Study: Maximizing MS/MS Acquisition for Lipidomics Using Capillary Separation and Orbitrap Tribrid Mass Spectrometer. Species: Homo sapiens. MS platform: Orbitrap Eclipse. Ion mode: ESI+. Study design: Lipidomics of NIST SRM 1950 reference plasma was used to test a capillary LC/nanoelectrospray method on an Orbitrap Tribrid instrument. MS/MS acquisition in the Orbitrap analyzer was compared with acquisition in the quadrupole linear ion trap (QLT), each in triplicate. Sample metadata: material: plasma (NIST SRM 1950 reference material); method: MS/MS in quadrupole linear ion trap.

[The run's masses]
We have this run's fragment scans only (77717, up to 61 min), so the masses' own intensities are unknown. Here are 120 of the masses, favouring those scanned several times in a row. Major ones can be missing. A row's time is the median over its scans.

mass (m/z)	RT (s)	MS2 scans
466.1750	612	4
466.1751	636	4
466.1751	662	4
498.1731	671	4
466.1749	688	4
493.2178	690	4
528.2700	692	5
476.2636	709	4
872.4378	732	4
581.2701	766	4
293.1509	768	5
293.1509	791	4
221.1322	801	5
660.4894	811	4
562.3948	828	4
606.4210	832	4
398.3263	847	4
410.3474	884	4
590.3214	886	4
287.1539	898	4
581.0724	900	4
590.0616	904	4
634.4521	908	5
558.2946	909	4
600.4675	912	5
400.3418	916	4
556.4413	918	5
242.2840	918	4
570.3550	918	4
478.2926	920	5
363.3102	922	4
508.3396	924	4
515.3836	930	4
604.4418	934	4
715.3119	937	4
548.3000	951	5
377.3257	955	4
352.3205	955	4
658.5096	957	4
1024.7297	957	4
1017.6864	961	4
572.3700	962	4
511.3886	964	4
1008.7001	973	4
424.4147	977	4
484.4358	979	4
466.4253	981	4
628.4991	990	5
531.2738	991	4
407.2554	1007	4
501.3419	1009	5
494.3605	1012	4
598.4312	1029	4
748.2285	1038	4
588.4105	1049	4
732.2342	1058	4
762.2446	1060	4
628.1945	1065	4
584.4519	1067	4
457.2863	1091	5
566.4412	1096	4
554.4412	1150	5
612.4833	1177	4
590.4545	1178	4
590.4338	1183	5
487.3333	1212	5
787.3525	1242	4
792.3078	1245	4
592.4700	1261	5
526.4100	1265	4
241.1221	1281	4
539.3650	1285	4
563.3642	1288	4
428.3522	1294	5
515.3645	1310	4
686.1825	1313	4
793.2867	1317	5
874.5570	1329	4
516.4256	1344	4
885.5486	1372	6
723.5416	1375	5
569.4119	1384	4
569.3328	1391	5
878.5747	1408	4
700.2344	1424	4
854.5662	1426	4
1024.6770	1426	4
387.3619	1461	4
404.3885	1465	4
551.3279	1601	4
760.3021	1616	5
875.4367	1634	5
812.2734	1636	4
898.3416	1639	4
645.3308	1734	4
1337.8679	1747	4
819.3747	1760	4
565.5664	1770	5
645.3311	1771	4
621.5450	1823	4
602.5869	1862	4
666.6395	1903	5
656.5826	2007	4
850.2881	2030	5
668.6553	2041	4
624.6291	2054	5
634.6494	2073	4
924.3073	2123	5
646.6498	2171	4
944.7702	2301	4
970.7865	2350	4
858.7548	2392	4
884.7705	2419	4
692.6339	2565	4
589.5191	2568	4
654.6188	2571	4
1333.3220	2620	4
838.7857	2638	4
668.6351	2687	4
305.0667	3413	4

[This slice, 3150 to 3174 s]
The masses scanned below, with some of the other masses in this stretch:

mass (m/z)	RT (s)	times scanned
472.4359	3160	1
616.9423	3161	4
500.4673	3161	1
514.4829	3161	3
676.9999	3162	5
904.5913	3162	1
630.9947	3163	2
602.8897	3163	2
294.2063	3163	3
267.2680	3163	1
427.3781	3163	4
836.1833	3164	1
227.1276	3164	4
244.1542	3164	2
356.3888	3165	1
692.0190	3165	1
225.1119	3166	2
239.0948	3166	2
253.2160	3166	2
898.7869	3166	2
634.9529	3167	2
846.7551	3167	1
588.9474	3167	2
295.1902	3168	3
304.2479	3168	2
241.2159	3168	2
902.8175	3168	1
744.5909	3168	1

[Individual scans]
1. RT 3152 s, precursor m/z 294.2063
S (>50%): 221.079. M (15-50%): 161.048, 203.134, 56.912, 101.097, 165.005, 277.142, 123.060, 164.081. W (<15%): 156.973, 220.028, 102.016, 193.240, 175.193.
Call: Tentative composition C17H28NO3+. Much of the strong signal is not assigned to this ion.

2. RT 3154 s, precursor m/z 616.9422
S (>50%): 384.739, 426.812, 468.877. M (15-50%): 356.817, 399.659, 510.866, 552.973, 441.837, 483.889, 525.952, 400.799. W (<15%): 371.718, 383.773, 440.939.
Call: Reads as inorganic or metal-containing ion.

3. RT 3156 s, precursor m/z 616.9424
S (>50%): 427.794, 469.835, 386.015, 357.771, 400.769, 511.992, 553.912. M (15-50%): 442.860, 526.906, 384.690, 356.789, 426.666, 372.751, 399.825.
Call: Reads as inorganic or metal-containing ion.

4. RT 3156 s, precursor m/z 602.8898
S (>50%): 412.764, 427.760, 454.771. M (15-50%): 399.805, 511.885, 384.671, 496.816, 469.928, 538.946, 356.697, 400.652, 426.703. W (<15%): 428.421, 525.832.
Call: Reads as inorganic or metal-containing ion.

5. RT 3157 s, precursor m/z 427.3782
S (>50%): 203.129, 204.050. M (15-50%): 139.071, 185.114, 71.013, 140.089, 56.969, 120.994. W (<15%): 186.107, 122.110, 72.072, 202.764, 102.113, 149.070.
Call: Ion formula C26H51O4+; adduct and structure open. A better scan would help confirm this. Much of the strong signal is not assigned to this ion.

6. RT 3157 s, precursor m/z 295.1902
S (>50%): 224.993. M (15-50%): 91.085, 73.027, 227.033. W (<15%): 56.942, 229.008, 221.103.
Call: Tentative composition C17H27O4+. Another ion of the same compound would help confirm this. Much of the strong signal is not assigned to this ion.

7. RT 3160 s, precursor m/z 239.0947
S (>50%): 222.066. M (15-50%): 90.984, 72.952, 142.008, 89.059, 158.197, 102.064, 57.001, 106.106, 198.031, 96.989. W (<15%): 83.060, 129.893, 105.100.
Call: Formula: undetermined. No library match.

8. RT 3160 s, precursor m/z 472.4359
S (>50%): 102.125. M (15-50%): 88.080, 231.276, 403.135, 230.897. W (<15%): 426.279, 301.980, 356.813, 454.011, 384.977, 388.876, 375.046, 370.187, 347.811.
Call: Tentative composition C28H58NO4+. Much of the strong signal is not assigned to this ion.

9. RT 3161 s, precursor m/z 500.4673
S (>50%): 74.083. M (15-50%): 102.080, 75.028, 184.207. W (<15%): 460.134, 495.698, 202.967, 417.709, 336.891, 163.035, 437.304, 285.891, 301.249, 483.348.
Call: Tentative composition C30H62NO4+. Much of the strong signal is not assigned to this ion.

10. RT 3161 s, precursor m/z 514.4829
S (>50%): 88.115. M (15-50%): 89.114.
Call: Tentative composition C31H64NO4+. A better scan would help confirm this. Much of the strong signal is not assigned to this ion.

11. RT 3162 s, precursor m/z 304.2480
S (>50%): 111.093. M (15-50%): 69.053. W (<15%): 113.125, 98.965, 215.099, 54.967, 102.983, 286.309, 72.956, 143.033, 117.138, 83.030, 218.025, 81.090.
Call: Tentative composition C16H34NO4+. Another ion of the same compound would help confirm this. Much of the strong signal is not assigned to this ion.

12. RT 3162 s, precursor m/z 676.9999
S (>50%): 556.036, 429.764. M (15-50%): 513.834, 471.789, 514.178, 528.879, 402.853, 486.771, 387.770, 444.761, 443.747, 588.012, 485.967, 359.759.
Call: Reads as inorganic or metal-containing ion.

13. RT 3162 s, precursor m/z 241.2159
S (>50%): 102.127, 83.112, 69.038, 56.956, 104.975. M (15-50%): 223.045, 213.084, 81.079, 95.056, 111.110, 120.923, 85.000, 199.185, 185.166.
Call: Formula: undetermined. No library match.

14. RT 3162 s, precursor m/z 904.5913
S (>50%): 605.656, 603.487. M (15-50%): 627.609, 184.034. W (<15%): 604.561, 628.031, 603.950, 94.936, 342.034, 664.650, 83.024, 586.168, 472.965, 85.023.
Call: Tentative composition C47H87NO13P+.

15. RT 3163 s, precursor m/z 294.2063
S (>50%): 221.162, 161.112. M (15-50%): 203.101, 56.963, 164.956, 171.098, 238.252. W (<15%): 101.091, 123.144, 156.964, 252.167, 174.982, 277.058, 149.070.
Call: Tentative composition C17H28NO3+. Much of the strong signal is not assigned to this ion.

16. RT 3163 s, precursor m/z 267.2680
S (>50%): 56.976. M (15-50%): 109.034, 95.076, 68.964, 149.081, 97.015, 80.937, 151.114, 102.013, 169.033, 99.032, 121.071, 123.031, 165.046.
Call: Formula: undetermined. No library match.

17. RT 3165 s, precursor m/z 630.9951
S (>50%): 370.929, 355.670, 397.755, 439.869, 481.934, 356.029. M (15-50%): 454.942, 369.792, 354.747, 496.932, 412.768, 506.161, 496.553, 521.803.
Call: Reads as inorganic or metal-containing ion.

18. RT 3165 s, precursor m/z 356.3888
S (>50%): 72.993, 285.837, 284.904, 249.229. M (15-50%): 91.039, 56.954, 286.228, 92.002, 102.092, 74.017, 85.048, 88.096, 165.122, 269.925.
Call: Formula: undetermined. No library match.

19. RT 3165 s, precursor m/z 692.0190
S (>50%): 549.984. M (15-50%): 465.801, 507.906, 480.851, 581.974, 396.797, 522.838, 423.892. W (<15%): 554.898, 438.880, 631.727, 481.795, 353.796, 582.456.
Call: Reads as inorganic or metal-containing ion.

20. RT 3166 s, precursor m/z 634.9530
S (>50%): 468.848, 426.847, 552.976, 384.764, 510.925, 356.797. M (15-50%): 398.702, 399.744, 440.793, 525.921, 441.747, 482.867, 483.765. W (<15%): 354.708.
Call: Reads as inorganic or metal-containing ion.

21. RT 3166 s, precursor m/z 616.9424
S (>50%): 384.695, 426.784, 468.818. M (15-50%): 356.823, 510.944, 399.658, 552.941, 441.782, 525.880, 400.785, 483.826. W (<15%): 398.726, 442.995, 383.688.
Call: Reads as inorganic or metal-containing ion.

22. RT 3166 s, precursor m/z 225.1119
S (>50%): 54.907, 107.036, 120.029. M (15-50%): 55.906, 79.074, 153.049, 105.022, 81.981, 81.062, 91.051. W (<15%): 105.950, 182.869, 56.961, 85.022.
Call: Ion formula C12H17O4+; adduct and structure open. A better scan would help confirm this. Much of the strong signal is not assigned to this ion.

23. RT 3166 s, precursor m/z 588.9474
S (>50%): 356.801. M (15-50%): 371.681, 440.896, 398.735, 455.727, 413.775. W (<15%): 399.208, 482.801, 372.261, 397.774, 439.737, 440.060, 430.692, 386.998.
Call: Reads as inorganic or metal-containing ion.

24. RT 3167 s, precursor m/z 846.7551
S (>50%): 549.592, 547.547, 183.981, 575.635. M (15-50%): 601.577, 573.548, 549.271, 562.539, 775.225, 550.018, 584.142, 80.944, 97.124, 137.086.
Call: Tentative composition C53H100NO6+.

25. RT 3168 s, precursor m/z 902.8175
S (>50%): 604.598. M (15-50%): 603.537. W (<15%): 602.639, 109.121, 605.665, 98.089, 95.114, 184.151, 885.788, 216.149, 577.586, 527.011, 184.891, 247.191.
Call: [M+NH4]+ of TG 54:3, C57H104O6 (rule-based lipid annotation). Sum composition; the individual chains are not resolved.
Peak assignments: 885.788 C57H105O6+

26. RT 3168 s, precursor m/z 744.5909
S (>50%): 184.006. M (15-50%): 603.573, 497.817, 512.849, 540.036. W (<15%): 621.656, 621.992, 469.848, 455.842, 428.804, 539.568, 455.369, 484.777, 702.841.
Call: Tentative composition C42H83NO7P+.

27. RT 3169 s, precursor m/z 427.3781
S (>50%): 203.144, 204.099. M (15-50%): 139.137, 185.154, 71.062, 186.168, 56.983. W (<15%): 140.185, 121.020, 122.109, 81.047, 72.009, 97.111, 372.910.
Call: Tentative composition C26H51O4+. Much of the strong signal is not assigned to this ion.

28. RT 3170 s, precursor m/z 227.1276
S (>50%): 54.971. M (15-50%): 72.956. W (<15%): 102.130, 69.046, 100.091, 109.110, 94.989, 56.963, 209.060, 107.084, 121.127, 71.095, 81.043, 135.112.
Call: Ion formula C12H19O4+; adduct and structure open. A better scan would help confirm this. Much of the strong signal is not assigned to this ion.

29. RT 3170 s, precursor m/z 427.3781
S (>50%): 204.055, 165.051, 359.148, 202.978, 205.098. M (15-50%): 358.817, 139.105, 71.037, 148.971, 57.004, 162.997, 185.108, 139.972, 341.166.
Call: Ion formula C26H51O4+; adduct and structure open. A better scan would help confirm this. Much of the strong signal is not assigned to this ion.

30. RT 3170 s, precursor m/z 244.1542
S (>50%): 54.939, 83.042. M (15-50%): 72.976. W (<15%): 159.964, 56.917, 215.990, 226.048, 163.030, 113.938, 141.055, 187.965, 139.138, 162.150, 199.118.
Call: Tentative composition C12H22NO4+. A better scan would help confirm this. Much of the strong signal is not assigned to this ion.

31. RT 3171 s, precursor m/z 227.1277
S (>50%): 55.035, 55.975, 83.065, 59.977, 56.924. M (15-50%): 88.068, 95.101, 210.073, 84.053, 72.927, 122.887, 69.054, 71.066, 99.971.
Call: Tentative composition C12H19O4+. Much of the strong signal is not assigned to this ion.

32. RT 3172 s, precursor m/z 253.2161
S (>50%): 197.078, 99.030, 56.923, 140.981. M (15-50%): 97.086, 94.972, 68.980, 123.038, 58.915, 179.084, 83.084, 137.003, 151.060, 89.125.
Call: Formula: undetermined. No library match.

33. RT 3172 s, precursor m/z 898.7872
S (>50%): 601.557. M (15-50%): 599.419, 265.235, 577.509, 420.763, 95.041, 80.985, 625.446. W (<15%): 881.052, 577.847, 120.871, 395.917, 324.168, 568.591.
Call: Tentative composition C57H104NO6+. Much of the strong signal is not assigned to this ion.

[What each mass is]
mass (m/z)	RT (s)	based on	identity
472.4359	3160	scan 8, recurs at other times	tentatively C28H58NO4+ (the spectrum may be mixed) (perhaps background, or a peak's tail)
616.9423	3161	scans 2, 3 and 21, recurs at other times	probably an inorganic or metal-containing ion (perhaps background, or a peak's tail)
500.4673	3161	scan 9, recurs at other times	tentatively C30H62NO4+ (the spectrum may be mixed) (perhaps background, or a peak's tail)
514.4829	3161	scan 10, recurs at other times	tentatively C31H64NO4+ (the spectrum may be mixed) (perhaps background, or a peak's tail)
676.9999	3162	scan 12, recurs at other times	probably an inorganic or metal-containing ion (perhaps background, or a peak's tail)
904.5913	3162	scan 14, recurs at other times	tentatively C47H87NO13P+ (perhaps background, or a peak's tail)
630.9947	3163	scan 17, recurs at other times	probably an inorganic or metal-containing ion (perhaps background, or a peak's tail)
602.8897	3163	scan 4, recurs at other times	probably an inorganic or metal-containing ion (perhaps background, or a peak's tail)
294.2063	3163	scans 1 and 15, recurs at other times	tentatively C17H28NO3+ (the spectrum may be mixed) (perhaps background, or a peak's tail)
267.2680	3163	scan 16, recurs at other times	unassigned (perhaps background, or a peak's tail)
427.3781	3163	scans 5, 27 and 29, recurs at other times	probably C26H51O4+ (the spectrum may be mixed) (perhaps background, or a peak's tail)
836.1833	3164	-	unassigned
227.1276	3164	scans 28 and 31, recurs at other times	probably C12H19O4+ (the spectrum may be mixed) (perhaps background, or a peak's tail)
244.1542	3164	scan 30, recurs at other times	tentatively C12H22NO4+ (the spectrum may be mixed) (perhaps background, or a peak's tail)
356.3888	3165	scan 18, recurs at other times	unassigned (perhaps background, or a peak's tail)
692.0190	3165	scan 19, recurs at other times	probably an inorganic or metal-containing ion (perhaps background, or a peak's tail)
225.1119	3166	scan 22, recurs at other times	probably C12H17O4+ (the spectrum may be mixed) (perhaps background, or a peak's tail)
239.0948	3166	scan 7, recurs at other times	unassigned (perhaps background, or a peak's tail)
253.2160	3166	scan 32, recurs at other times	unassigned (perhaps background, or a peak's tail)
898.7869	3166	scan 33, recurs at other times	tentatively C57H104NO6+ (the spectrum may be mixed) (perhaps background, or a peak's tail)
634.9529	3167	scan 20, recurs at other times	probably an inorganic or metal-containing ion (perhaps background, or a peak's tail)
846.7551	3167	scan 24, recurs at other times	tentatively C53H100NO6+ (perhaps background, or a peak's tail)
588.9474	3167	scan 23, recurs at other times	probably an inorganic or metal-containing ion (perhaps background, or a peak's tail)
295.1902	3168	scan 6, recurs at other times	tentatively C17H27O4+ (the spectrum may be mixed) (perhaps background, or a peak's tail)
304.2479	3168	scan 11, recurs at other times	tentatively C16H34NO4+ (the spectrum may be mixed) (perhaps background, or a peak's tail)
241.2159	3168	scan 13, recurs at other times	unassigned (perhaps background, or a peak's tail)
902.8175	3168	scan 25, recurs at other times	TG 54:3, C57H104O6 [M+NH4]+ (perhaps background, or a peak's tail)
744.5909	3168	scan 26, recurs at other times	tentatively C42H83NO7P+ (perhaps background, or a peak's tail)